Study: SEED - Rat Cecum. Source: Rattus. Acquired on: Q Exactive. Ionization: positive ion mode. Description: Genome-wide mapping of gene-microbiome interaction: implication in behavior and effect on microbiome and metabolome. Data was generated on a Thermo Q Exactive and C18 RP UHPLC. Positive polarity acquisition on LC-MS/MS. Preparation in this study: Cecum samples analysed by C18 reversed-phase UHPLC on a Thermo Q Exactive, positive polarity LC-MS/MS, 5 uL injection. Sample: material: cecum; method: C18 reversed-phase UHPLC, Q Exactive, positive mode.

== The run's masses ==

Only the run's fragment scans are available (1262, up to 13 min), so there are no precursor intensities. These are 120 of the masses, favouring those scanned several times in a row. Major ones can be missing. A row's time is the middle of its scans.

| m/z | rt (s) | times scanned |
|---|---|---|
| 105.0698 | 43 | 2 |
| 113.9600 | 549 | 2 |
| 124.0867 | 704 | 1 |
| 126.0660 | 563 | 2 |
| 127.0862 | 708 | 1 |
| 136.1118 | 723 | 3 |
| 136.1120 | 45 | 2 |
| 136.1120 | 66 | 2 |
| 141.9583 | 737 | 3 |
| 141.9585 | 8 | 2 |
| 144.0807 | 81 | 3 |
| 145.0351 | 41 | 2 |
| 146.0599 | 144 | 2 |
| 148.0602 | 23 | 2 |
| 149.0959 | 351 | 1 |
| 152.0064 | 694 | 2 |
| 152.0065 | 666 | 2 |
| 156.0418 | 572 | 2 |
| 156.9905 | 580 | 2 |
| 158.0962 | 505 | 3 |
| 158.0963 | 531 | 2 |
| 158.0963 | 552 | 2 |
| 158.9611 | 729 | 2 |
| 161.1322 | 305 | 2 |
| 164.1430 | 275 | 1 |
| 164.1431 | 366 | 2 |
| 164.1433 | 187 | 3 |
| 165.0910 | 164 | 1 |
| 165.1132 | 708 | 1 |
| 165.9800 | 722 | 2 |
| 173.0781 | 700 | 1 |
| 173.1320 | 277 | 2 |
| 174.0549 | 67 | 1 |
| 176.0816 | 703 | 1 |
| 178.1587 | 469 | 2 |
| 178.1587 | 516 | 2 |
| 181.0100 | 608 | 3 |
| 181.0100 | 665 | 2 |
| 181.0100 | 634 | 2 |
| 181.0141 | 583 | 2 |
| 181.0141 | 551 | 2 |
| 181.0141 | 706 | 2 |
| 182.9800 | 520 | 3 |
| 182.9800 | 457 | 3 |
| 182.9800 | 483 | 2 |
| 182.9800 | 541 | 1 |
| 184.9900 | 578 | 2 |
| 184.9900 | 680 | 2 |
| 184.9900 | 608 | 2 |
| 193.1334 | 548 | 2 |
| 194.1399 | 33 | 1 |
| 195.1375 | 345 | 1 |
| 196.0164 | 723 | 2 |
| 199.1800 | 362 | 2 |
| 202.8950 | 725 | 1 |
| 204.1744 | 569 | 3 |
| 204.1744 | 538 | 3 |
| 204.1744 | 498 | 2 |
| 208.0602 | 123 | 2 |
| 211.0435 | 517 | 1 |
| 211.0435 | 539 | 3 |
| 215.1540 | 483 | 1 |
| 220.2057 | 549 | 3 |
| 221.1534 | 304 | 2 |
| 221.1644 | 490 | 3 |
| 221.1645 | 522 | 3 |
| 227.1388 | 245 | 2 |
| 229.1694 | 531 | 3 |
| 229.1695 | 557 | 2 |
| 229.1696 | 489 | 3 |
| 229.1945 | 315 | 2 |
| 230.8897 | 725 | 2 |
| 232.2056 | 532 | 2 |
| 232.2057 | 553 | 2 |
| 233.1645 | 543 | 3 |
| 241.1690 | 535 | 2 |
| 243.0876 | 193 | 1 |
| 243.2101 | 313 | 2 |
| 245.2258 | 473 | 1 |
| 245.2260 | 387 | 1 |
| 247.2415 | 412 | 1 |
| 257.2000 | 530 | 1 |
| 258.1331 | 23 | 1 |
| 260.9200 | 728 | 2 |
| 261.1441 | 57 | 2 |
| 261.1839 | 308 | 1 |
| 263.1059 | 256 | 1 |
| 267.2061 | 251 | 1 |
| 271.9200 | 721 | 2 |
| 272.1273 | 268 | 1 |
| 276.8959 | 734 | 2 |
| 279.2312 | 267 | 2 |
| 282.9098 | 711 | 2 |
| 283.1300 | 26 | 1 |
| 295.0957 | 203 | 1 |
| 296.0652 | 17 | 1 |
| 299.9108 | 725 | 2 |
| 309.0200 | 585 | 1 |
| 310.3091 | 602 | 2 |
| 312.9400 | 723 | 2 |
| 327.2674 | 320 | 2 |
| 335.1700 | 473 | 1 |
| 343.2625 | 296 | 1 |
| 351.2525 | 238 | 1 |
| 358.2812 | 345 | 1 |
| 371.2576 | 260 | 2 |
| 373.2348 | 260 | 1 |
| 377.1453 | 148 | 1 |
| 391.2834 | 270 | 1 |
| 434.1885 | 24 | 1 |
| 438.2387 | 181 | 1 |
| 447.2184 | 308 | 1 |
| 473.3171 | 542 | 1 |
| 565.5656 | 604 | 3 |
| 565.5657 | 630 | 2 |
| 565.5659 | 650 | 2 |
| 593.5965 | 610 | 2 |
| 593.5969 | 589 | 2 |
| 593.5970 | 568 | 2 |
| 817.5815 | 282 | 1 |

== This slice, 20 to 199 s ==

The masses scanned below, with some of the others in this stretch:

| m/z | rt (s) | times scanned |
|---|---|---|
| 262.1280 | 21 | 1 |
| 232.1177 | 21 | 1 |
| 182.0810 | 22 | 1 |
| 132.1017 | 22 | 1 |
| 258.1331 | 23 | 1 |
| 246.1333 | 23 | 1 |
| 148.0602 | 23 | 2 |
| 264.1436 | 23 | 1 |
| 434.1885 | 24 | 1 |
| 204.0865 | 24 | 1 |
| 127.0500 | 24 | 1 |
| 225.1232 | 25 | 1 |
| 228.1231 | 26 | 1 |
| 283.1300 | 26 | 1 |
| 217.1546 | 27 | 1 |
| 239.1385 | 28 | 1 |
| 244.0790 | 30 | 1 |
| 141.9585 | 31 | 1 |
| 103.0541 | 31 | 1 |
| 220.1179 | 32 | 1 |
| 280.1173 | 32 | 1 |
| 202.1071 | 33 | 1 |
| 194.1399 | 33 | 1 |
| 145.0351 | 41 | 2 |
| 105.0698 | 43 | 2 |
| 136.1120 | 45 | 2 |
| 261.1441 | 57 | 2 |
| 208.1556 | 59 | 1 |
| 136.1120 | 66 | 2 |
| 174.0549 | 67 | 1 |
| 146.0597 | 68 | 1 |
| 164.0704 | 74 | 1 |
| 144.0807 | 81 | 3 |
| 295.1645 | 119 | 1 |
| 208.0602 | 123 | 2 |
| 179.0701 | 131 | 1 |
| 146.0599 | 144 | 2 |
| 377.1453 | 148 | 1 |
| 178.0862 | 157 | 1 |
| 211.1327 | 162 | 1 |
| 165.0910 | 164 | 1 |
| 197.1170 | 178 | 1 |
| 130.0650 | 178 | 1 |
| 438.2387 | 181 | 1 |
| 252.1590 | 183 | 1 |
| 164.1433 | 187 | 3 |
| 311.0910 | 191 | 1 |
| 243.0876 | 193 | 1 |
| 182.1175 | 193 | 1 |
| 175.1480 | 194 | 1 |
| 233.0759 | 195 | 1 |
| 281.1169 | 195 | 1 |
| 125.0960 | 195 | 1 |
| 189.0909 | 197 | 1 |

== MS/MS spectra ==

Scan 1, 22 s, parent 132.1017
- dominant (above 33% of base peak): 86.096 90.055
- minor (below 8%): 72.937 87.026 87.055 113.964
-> C6H14NO2+; most likely C6H13NO2 as [M+H]+. No structure assigned.
Possible structures for C6H13NO2 [M+H]+ (probability):
- 2-(propan-2-ylamino)propanoic acid, CC(C)NC(C)C(=O)O 0.05
- Leucine, CC(C)CC(N)C(=O)O 0.05
- not listed 0.90
Peak assignments:
- m/z 90.055 C3H8NO2+ (C3H6 lost)
- m/z 86.096 C5H12N+ (CH2O2 lost)

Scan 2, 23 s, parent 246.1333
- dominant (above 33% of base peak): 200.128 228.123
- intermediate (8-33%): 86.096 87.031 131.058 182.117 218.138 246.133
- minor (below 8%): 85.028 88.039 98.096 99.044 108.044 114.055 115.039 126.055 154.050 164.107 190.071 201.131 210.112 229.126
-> Composition C11H20NO5+; not identified further.
Peak assignments:
- m/z 246.133 C11H20NO5+ precursor
- m/z 228.123 C11H18NO4+ (H2O lost)
- m/z 218.138 C10H20NO4+ (CO lost)
- m/z 210.112 C11H16NO3+ (2 H2O lost)
- m/z 200.128 C10H18NO3+ (CH2O2 lost)
- m/z 190.071 C7H12NO5+ (C4H8 lost)
- m/z 182.117 C10H16NO2+ (CH2O2 + H2O lost)
- m/z 164.107 C10H14NO+
- m/z 114.055 C5H8NO2+ (C6H12O3 lost)
- m/z 108.044 C6H6NO+
- m/z 98.096 C6H12N+ (C5H8O5 lost)
- m/z 88.039 C3H6NO2+ (C8H14O3 lost)
- m/z 86.096 C5H12N+ (C6H8O5 lost)

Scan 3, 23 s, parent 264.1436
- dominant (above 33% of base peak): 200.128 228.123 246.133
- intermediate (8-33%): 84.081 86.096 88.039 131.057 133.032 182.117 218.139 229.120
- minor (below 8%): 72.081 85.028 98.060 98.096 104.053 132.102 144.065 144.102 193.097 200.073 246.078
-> C11H22NO6+; most likely C11H21NO6 as [M+H]+. No structure assigned.
Possible structures for C11H21NO6 [M+H]+ (probability):
- CC(C)CC(NCC(=O)C(O)C(O)CO)C(=O)O 0.19
- CC(C)CC(NCC1(O)OCC(O)C1O)C(=O)O (in silico) 0.06
- not listed 0.75
Peak assignments:
- m/z 246.133 C11H20NO5+ (H2O lost)
- m/z 228.123 C11H18NO4+ (2 H2O lost)
- m/z 218.139 C10H20NO4+ (CH2O2 lost)
- m/z 200.128 C10H18NO3+ (CH2O2 + H2O lost)
- m/z 182.117 C10H16NO2+
- m/z 144.102 C7H14NO2+ (C4H8O4 lost)
- m/z 144.065 C6H10NO3+ (C5H12O3 lost)
- m/z 132.102 C6H14NO2+ (C5H8O4 lost)
- m/z 98.096 C6H12N+ (C5H10O6 lost)
- m/z 98.060 C5H8NO+ (C6H14O5 lost)
- m/z 88.039 C3H6NO2+ (C8H16O4 lost)
- m/z 86.096 C5H12N+ (C6H10O6 lost)
- m/z 85.028 C4H5O2+ (C7H17NO4 lost)
- m/z 84.081 C5H10N+ (C6H12O6 lost)
- m/z 72.081 C4H10N+ (C7H12O6 lost)

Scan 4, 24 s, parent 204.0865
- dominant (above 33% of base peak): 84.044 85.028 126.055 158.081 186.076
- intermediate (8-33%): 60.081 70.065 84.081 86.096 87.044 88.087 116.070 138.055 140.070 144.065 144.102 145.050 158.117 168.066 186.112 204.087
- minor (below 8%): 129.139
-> Composition C8H14NO5+; not identified further.
Peak assignments:
- m/z 204.087 C8H14NO5+ precursor
- m/z 186.076 C8H12NO4+ (H2O lost)
- m/z 168.066 C8H10NO3+ (2 H2O lost)
- m/z 158.081 C7H12NO3+ (CH2O2 lost)
- m/z 145.050 C6H9O4+ (C2H5NO lost)
- m/z 144.065 C6H10NO3+ (C2H4O2 lost)
- m/z 140.070 C7H10NO2+ (CH2O2 + H2O lost)
- m/z 138.055 C7H8NO2+
- m/z 126.055 C6H8NO2+ (C2H6O3 lost)
- m/z 116.070 C5H10NO2+ (C3H4O3 lost)
- m/z 87.044 C4H7O2+ (C4H7NO3 lost)
- m/z 86.096 C5H12N+ (C3H2O5 lost)
- m/z 85.028 C4H5O2+ (C4H9NO3 lost)
- m/z 84.081 C5H10N+ (C3H4O5 lost)
- m/z 84.044 C4H6NO+ (C4H8O4 lost)
- m/z 70.065 C4H8N+ (C4H6O5 lost)
- m/z 60.081 C3H10N+ (C5H4O5 lost)

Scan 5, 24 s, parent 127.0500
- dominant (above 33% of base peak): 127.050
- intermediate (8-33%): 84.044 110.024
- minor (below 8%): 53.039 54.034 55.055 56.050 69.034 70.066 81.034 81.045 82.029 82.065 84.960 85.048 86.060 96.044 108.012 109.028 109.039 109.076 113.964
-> Formula C5H6N2O2, ion [M+H]+. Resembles Thymine (Cc1cnc(O)nc1O) but not peak for peak; possibly an isomer.
Peak assignments:
- m/z 127.050 C5H7N2O2+ precursor
- m/z 110.024 C5H4NO2+ (NH3 lost)
- m/z 109.039 C5H5N2O+ (H2O lost)
- m/z 84.044 C4H6NO+ (HNCO lost)
- m/z 82.029 C4H4NO+ (CH3NO lost)
- m/z 81.045 C4H5N2+ (CH2O2 lost)
- m/z 56.050 C3H6N+ (C2HNO2 lost)
- m/z 54.034 C3H4N+ (C2H3NO2 lost)

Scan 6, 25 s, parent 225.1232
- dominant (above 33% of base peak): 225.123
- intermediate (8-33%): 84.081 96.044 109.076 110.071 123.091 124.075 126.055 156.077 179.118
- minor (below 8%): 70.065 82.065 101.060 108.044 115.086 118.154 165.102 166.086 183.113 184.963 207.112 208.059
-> Composition C11H17N2O3+; not identified further.
Peak assignments:
- m/z 225.123 C11H17N2O3+ precursor
- m/z 207.112 C11H15N2O2+ (H2O lost)
- m/z 183.113 C9H15N2O2+ (C2H2O lost)
- m/z 179.118 C10H15N2O+ (CH2O2 lost)
- m/z 166.086 C9H12NO2+ (C2H5NO lost)
- m/z 165.102 C9H13N2O+ (C2H4O2 lost)
- m/z 126.055 C6H8NO2+ (C5H9NO lost)
- m/z 124.075 C7H10NO+ (C4H7NO2 lost)
- m/z 123.091 C7H11N2+ (C4H6O3 lost)
- m/z 115.086 C5H11N2O+ (C6H6O2 lost)
- m/z 109.076 C6H9N2+ (C5H8O3 lost)
- m/z 108.044 C6H6NO+ (C5H11NO2 lost)
- m/z 101.060 C5H9O2+ (C6H8N2O lost)
- m/z 96.044 C5H6NO+ (C6H11NO2 lost)
- m/z 84.081 C5H10N+ (C6H7NO3 lost)
- m/z 82.065 C5H8N+ (C6H9NO3 lost)
- m/z 70.065 C4H8N+ (C7H9NO3 lost)

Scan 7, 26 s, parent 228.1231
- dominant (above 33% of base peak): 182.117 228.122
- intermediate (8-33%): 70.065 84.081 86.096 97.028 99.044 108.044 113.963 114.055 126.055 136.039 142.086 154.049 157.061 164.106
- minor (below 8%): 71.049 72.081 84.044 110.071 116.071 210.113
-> Appears at about the same time as scan 3, and the two masses fit one molecule, C11H21NO6, as [M+H]+ there and [M+H-2H2O]+ here. The ion is then C11H18NO4+.
Peak assignments:
- m/z 228.122 C11H18NO4+ precursor
- m/z 210.113 C11H16NO3+ (H2O lost)
- m/z 182.117 C10H16NO2+ (CH2O2 lost)
- m/z 164.106 C10H14NO+ (CH2O2 + H2O lost)
- m/z 154.049 C7H8NO3+ (C4H10O lost)
- m/z 142.086 C7H12NO2+ (C4H6O2 lost)
- m/z 126.055 C6H8NO2+ (C5H10O2 lost)
- m/z 116.071 C5H10NO2+ (C6H8O2 lost)
- m/z 114.055 C5H8NO2+ (C6H10O2 lost)
- m/z 108.044 C6H6NO+ (C5H12O3 lost)
- m/z 99.044 C5H7O2+ (C6H11NO2 lost)
- m/z 97.028 C5H5O2+ (C6H13NO2 lost)
- m/z 86.096 C5H12N+ (C6H6O4 lost)
- m/z 84.081 C5H10N+ (C6H8O4 lost)
- m/z 84.044 C4H6NO+ (C7H12O3 lost)
- m/z 72.081 C4H10N+ (C7H8O4 lost)
- m/z 71.049 C4H7O+ (C7H11NO3 lost)
- m/z 70.065 C4H8N+ (C7H10O4 lost)

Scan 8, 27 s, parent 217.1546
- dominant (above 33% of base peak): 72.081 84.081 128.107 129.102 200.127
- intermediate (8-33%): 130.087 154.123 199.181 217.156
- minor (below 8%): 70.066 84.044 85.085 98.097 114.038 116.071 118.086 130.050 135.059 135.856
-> C10H21N2O3+; most likely C10H20N2O3 as [M+H]+. No structure assigned. Class: Carboxylic acids and derivatives.
Peak assignments:
- m/z 217.156 C10H21N2O3+ precursor
- m/z 200.127 C10H18NO3+ (NH3 lost)
- m/z 154.123 C9H16NO+ (CH5NO2 lost)
- m/z 130.087 C6H12NO2+ (C4H9NO lost)
- m/z 130.050 C5H8NO3+ (C5H13N lost)
- m/z 129.102 C6H13N2O+ (C4H8O2 lost)
- m/z 128.107 C7H14NO+ (C3H7NO2 lost)
- m/z 118.086 C5H12NO2+ (C5H9NO lost)
- m/z 116.071 C5H10NO2+ (C5H11NO lost)
- m/z 98.097 C6H12N+ (C4H9NO3 lost)
- m/z 84.081 C5H10N+ (C5H11NO3 lost)
- m/z 84.044 C4H6NO+ (C6H15NO2 lost)
- m/z 72.081 C4H10N+ (C6H11NO3 lost)
- m/z 70.066 C4H8N+ (C6H13NO3 lost)

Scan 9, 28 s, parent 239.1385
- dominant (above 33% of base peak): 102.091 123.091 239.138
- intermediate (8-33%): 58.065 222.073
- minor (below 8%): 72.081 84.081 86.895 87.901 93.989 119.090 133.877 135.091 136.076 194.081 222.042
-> Composition C12H19N2O3+; not identified further.
Peak assignments:
- m/z 239.138 C12H19N2O3+ precursor
- m/z 194.081 C10H12NO3+ (C2H7N lost)
- m/z 136.076 C8H10NO+ (C4H9NO2 lost)
- m/z 135.091 C8H11N2+ (C4H8O3 lost)
- m/z 123.091 C7H11N2+ (C5H8O3 lost)
- m/z 102.091 C5H12NO+ (C7H7NO2 lost)
- m/z 84.081 C5H10N+ (C7H9NO3 lost)
- m/z 72.081 C4H10N+ (C8H9NO3 lost)
- m/z 58.065 C3H8N+ (C9H11NO3 lost)

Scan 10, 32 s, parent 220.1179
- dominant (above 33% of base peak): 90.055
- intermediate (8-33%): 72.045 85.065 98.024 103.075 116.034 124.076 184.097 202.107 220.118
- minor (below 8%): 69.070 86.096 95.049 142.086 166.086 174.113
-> Level 2: pantothenic acid | C9H17NO5 | [M+H]+ | C(C)(C)(CO)C(O)C(=O)NCCC(=O)O.
Peak assignments:
- m/z 220.118 C9H18NO5+ precursor
- m/z 202.107 C9H16NO4+ (H2O lost)
- m/z 184.097 C9H14NO3+ (2 H2O lost)
- m/z 174.113 C8H16NO3+ (CH2O2 lost)
- m/z 166.086 C9H12NO2+ (3 H2O lost)
- m/z 142.086 C7H12NO2+ (C2H6O3 lost)
- m/z 124.076 C7H10NO+
- m/z 116.034 C4H6NO3+ (*C(=O)NCCC(=O)O)
- m/z 103.075 C5H11O2+ (*C(O)C(C)(C)CO)
- m/z 98.024 C4H4NO2+
- m/z 95.049 C6H7O+
- m/z 90.055 C3H8NO2+ (C6H10O3 lost)
- m/z 86.096 C5H12N+ (C4H6O5 lost)
- m/z 85.065 C5H9O+ (C4H9NO4 lost)
- m/z 72.045 C3H6NO+ (C6H12O4 lost)
- m/z 69.070 C5H9+ (C4H9NO5 lost)

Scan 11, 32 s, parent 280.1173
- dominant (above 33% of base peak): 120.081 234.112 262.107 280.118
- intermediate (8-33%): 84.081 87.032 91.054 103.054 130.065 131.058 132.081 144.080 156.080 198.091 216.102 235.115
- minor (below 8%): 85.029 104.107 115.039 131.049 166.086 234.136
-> Composition C14H18NO5+; not identified further.
Possible structures for C14H19NO6 [M+H-H2O]+ (probability):
- O=C(O)C(Cc1ccccc1)NCC(=O)C(O)C(O)CO 0.27
- O=C(O)C(Cc1ccccc1)NCC1(O)OCC(O)C1O 0.11
- not listed 0.62
Peak assignments:
- m/z 280.118 C14H18NO5+ precursor
- m/z 262.107 C14H16NO4+ (H2O lost)
- m/z 234.112 C13H16NO3+ (CH2O2 lost)
- m/z 216.102 C13H14NO2+ (CH2O2 + H2O lost)
- m/z 198.091 C13H12NO+
- m/z 166.086 C9H12NO2+ (C5H6O3 lost)
- m/z 156.080 C11H10N+ (C3H8O5 lost)
- m/z 144.080 C10H10N+ (C4H8O5 lost)
- m/z 132.081 C9H10N+ (C5H8O5 lost)
- m/z 131.049 C9H7O+ (C5H11NO4 lost)
- m/z 130.065 C9H8N+ (C5H10O5 lost)
- m/z 120.081 C8H10N+ (C6H8O5 lost)
- m/z 115.039 C5H7O3+ (C9H11NO2 lost)
- m/z 103.054 C8H7+ (C6H11NO5 lost)
- m/z 91.054 C7H7+ (C7H11NO5 lost)
- m/z 85.029 C4H5O2+ (C10H13NO3 lost)
- m/z 84.081 C5H10N+ (C9H8O5 lost)

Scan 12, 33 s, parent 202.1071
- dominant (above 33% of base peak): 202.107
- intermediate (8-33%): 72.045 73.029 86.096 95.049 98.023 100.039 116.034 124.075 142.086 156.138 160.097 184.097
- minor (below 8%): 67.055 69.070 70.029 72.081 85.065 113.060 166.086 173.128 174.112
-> Elutes with scan 10, and the two masses fit one molecule, C9H17NO5, as [M+H]+ there and [M+H-H2O]+ here. The ion is then C9H16NO4+.
Peak assignments:
- m/z 202.107 C9H16NO4+ precursor
- m/z 184.097 C9H14NO3+ (H2O lost)
- m/z 174.112 C8H16NO3+ (CO lost)
- m/z 166.086 C9H12NO2+ (2 H2O lost)
- m/z 160.097 C7H14NO3+ (C2H2O lost)
- m/z 142.086 C7H12NO2+ (C2H4O2 lost)
- m/z 124.075 C7H10NO+ (C2H6O3 lost)
- m/z 116.034 C4H6NO3+ (C5H10O lost)
- m/z 113.060 C6H9O2+ (C3H7NO2 lost)
- m/z 100.039 C4H6NO2+ (C5H10O2 lost)
- m/z 98.023 C4H4NO2+ (C5H12O2 lost)
- m/z 95.049 C6H7O+ (C3H9NO3 lost)
- m/z 86.096 C5H12N+ (C4H4O4 lost)
- m/z 85.065 C5H9O+ (C4H7NO3 lost)
- m/z 73.029 C3H5O2+ (C6H11NO2 lost)
- m/z 72.081 C4H10N+ (C5H6O4 lost)
- m/z 72.045 C3H6NO+ (C6H10O3 lost)
- m/z 70.029 C3H4NO+ (C6H12O3 lost)
- m/z 69.070 C5H9+ (C4H7NO4 lost)
- m/z 67.055 C5H7+ (C4H9NO4 lost)

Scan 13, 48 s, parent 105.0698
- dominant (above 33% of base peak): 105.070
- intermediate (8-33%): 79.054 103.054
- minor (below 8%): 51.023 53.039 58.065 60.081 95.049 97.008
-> Composition C8H9+; not identified further.
Peak assignments:
- m/z 105.070 C8H9+ precursor
- m/z 79.054 C6H7+ (C2H2 lost)
- m/z 53.039 C4H5+ (C4H4 lost)

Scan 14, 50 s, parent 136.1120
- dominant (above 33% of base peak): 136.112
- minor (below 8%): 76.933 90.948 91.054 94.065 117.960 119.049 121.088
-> Composition C9H14N+; not identified further.
Peak assignments:
- m/z 136.112 C9H14N+ precursor
- m/z 121.088 C8H11N+•
- m/z 94.065 C6H8N+ (C3H6 lost)
- m/z 91.054 C7H7+ (C2H7N lost)

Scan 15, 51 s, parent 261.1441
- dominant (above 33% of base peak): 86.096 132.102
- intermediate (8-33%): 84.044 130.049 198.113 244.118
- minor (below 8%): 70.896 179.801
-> Putatively gamma-Glutamylleucine (C11H20N2O5, [M+H]+): CC(C)CC(N=C(O)CCC(N)C(=O)O)C(=O)O No standard was run, so an isomer is possible.
Peak assignments:
- m/z 244.118 C11H18NO5+ (NH3 lost)
- m/z 198.113 C10H16NO3+ (CH5NO2 lost)
- m/z 132.102 C6H14NO2+ (C5H7NO3 lost)
- m/z 130.049 C5H8NO3+ (C6H13NO2 lost)
- m/z 86.096 C5H12N+ (C6H9NO5 lost)
- m/z 84.044 C4H6NO+ (C7H15NO4 lost)

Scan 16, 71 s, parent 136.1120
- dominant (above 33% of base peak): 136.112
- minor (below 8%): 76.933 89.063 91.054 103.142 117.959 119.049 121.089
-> Composition C9H14N+; not identified further.
Peak assignments:
- m/z 136.112 C9H14N+ precursor
- m/z 121.089 C8H11N+•
- m/z 91.054 C7H7+ (C2H7N lost)

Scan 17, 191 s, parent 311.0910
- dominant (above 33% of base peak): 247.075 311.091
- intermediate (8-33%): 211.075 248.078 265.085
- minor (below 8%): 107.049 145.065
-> C18H15O5+; most likely C18H14O5 as [M+H]+. No structure assigned.
Peak assignments:
- m/z 311.091 C18H15O5+ precursor
- m/z 265.085 C17H13O3+ (CH2O2 lost)
- m/z 247.075 C17H11O2+ (CH2O2 + H2O lost)
- m/z 211.075 C14H11O2+ (C4H4O3 lost)
- m/z 107.049 C7H7O+

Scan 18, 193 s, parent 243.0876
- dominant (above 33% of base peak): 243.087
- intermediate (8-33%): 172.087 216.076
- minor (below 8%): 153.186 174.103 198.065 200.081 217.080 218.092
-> [M+H]+ of C12H10N4O2: lumichrome, Cc1cc2nc3[nH]c(=O)[nH]c(=O)c3nc2cc1C.
Possible structures for C12H10N4O2 [M+H]+ (probability):
- lumichrome, Cc1cc2nc3[nH]c(=O)[nH]c(=O)c3nc2cc1C 0.95
- not listed 0.05
Peak assignments:
- m/z 243.087 C12H11N4O2+ precursor
- m/z 216.076 C11H10N3O2+ (HCN lost)
- m/z 200.081 C11H10N3O+ (HNCO lost)
- m/z 198.065 C11H8N3O+ (CH3NO lost)
- m/z 172.087 C10H10N3+ (C2HNO2 lost)

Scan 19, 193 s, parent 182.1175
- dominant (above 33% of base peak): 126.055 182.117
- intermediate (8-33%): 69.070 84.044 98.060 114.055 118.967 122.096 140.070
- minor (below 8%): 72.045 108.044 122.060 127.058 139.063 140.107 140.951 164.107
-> C10H16NO2+; most likely C10H15NO2 as [M+H]+. No structure assigned.
Peak assignments:
- m/z 182.117 C10H16NO2+ precursor
- m/z 140.107 C8H14NO+ (C2H2O lost)
- m/z 140.070 C7H10NO2+ (C3H6 lost)
- m/z 126.055 C6H8NO2+ (C4H8 lost)
- m/z 122.096 C8H12N+ (C2H4O2 lost)
- m/z 122.060 C7H8NO+ (C3H8O lost)
- m/z 114.055 C5H8NO2+ (C5H8 lost)
- m/z 108.044 C6H6NO+ (C4H10O lost)
- m/z 98.060 C5H8NO+ (C5H8O lost)
- m/z 84.044 C4H6NO+ (C6H10O lost)
- m/z 69.070 C5H9+ (C5H7NO2 lost)

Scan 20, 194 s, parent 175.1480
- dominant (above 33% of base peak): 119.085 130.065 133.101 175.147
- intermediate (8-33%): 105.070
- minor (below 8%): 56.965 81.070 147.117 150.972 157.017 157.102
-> Composition C13H19+; not identified further.
Peak assignments:
- m/z 175.147 C13H19+ precursor
- m/z 147.117 C11H15+ (C2H4 lost)
- m/z 133.101 C10H13+ (C3H6 lost)
- m/z 119.085 C9H11+ (C4H8 lost)
- m/z 105.070 C8H9+ (C5H10 lost)
- m/z 81.070 C6H9+ (C7H10 lost)

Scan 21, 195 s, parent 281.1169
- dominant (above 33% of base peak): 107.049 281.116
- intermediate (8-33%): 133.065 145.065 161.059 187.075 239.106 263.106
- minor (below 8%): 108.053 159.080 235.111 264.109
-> Composition C18H17O3+; not identified further.
Peak assignments:
- m/z 281.116 C18H17O3+ precursor
- m/z 263.106 C18H15O2+ (H2O lost)
- m/z 239.106 C16H15O2+ (C2H2O lost)
- m/z 187.075 C12H11O2+ (C6H6O lost)
- m/z 161.059 C10H9O2+ (C8H8O lost)
- m/z 159.080 C11H11O+ (C7H6O2 lost)
- m/z 145.065 C10H9O+ (C8H8O2 lost)
- m/z 133.065 C9H9O+ (C9H8O2 lost)
- m/z 107.049 C7H7O+ (C11H10O2 lost)

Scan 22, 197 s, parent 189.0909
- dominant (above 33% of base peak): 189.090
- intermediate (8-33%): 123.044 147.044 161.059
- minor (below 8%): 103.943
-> Composition C12H13O2+; not identified further.
Peak assignments:
- m/z 189.090 C12H13O2+ precursor
- m/z 161.059 C10H9O2+ (C2H4 lost)
- m/z 147.044 C9H7O2+ (C3H6 lost)
- m/z 123.044 C7H7O2+ (C5H6 lost)

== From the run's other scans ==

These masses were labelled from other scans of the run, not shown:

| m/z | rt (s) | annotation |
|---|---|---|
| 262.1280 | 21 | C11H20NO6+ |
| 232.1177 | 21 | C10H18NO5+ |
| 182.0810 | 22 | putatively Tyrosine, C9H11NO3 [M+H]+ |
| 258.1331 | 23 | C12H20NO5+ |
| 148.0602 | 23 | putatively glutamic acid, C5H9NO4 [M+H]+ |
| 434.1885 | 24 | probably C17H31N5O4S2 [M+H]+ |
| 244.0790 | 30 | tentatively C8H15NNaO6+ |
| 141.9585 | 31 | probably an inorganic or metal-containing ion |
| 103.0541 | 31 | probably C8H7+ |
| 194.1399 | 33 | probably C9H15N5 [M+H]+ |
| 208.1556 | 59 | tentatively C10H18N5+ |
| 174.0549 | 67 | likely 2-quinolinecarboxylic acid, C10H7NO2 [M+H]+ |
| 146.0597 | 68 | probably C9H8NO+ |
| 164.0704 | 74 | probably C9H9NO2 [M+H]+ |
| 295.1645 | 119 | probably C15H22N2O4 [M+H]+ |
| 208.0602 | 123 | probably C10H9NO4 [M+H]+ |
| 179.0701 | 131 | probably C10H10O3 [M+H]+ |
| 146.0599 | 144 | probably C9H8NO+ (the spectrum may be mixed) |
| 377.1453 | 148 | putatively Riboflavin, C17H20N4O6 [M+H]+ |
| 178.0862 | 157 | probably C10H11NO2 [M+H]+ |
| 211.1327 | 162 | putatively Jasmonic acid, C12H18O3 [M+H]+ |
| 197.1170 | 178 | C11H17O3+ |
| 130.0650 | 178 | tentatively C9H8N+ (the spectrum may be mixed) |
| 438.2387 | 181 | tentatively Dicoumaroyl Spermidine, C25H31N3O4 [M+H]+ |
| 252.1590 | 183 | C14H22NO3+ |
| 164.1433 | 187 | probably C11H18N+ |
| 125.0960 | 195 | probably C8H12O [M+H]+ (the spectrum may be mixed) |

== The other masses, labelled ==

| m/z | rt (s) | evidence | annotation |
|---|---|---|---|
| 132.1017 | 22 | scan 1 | probably C6H13NO2 [M+H]+ |
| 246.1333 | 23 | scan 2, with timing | probably [M+H-H2O]+ of the molecule that gives 264.1436 (C11H21NO6) |
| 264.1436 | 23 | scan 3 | probably C11H21NO6 [M+H]+ |
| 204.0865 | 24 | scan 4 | C8H14NO5+ |
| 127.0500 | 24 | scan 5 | tentatively Thymine or an isomer, C5H6N2O2 [M+H]+ |
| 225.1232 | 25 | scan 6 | C11H17N2O3+ |
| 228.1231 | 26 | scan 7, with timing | probably [M+H-2H2O]+ of the molecule that gives 264.1436 (C11H21NO6) |
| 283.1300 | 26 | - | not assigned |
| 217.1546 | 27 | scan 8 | probably C10H20N2O3 [M+H]+ |
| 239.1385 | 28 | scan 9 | C12H19N2O3+ |
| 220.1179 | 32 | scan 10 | putatively pantothenic acid, C9H17NO5 [M+H]+ |
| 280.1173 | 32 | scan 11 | C14H18NO5+ |
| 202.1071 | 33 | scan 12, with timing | probably [M+H-H2O]+ of the molecule that gives 220.1179 (putatively pantothenic acid) |
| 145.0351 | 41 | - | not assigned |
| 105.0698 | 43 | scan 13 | C8H9+ |
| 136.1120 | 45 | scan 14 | C9H14N+ |
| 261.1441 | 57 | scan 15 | putatively gamma-Glutamylleucine or an isomer, C11H20N2O5 [M+H]+ |
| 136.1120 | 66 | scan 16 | C9H14N+ |
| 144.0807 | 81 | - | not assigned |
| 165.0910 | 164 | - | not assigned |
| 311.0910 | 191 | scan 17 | probably C18H14O5 [M+H]+ |
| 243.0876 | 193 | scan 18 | lumichrome, C12H10N4O2 [M+H]+ |
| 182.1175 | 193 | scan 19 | probably C10H15NO2 [M+H]+ |
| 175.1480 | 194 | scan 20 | C13H19+ |
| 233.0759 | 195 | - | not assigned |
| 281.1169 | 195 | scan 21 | C18H17O3+ |
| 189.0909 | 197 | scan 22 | C12H13O2+ |

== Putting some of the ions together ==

- At 23 s, 3 masses probably come from one molecule, C11H21NO6: 264.1436 [M+H]+, 246.1333 [M+H-H2O]+ and 228.1231 [M+H-2H2O]+.
- At 32 s, 2 masses probably come from one molecule, putatively pantothenic acid (C9H17NO5): 220.1179 [M+H]+ and 202.1071 [M+H-H2O]+.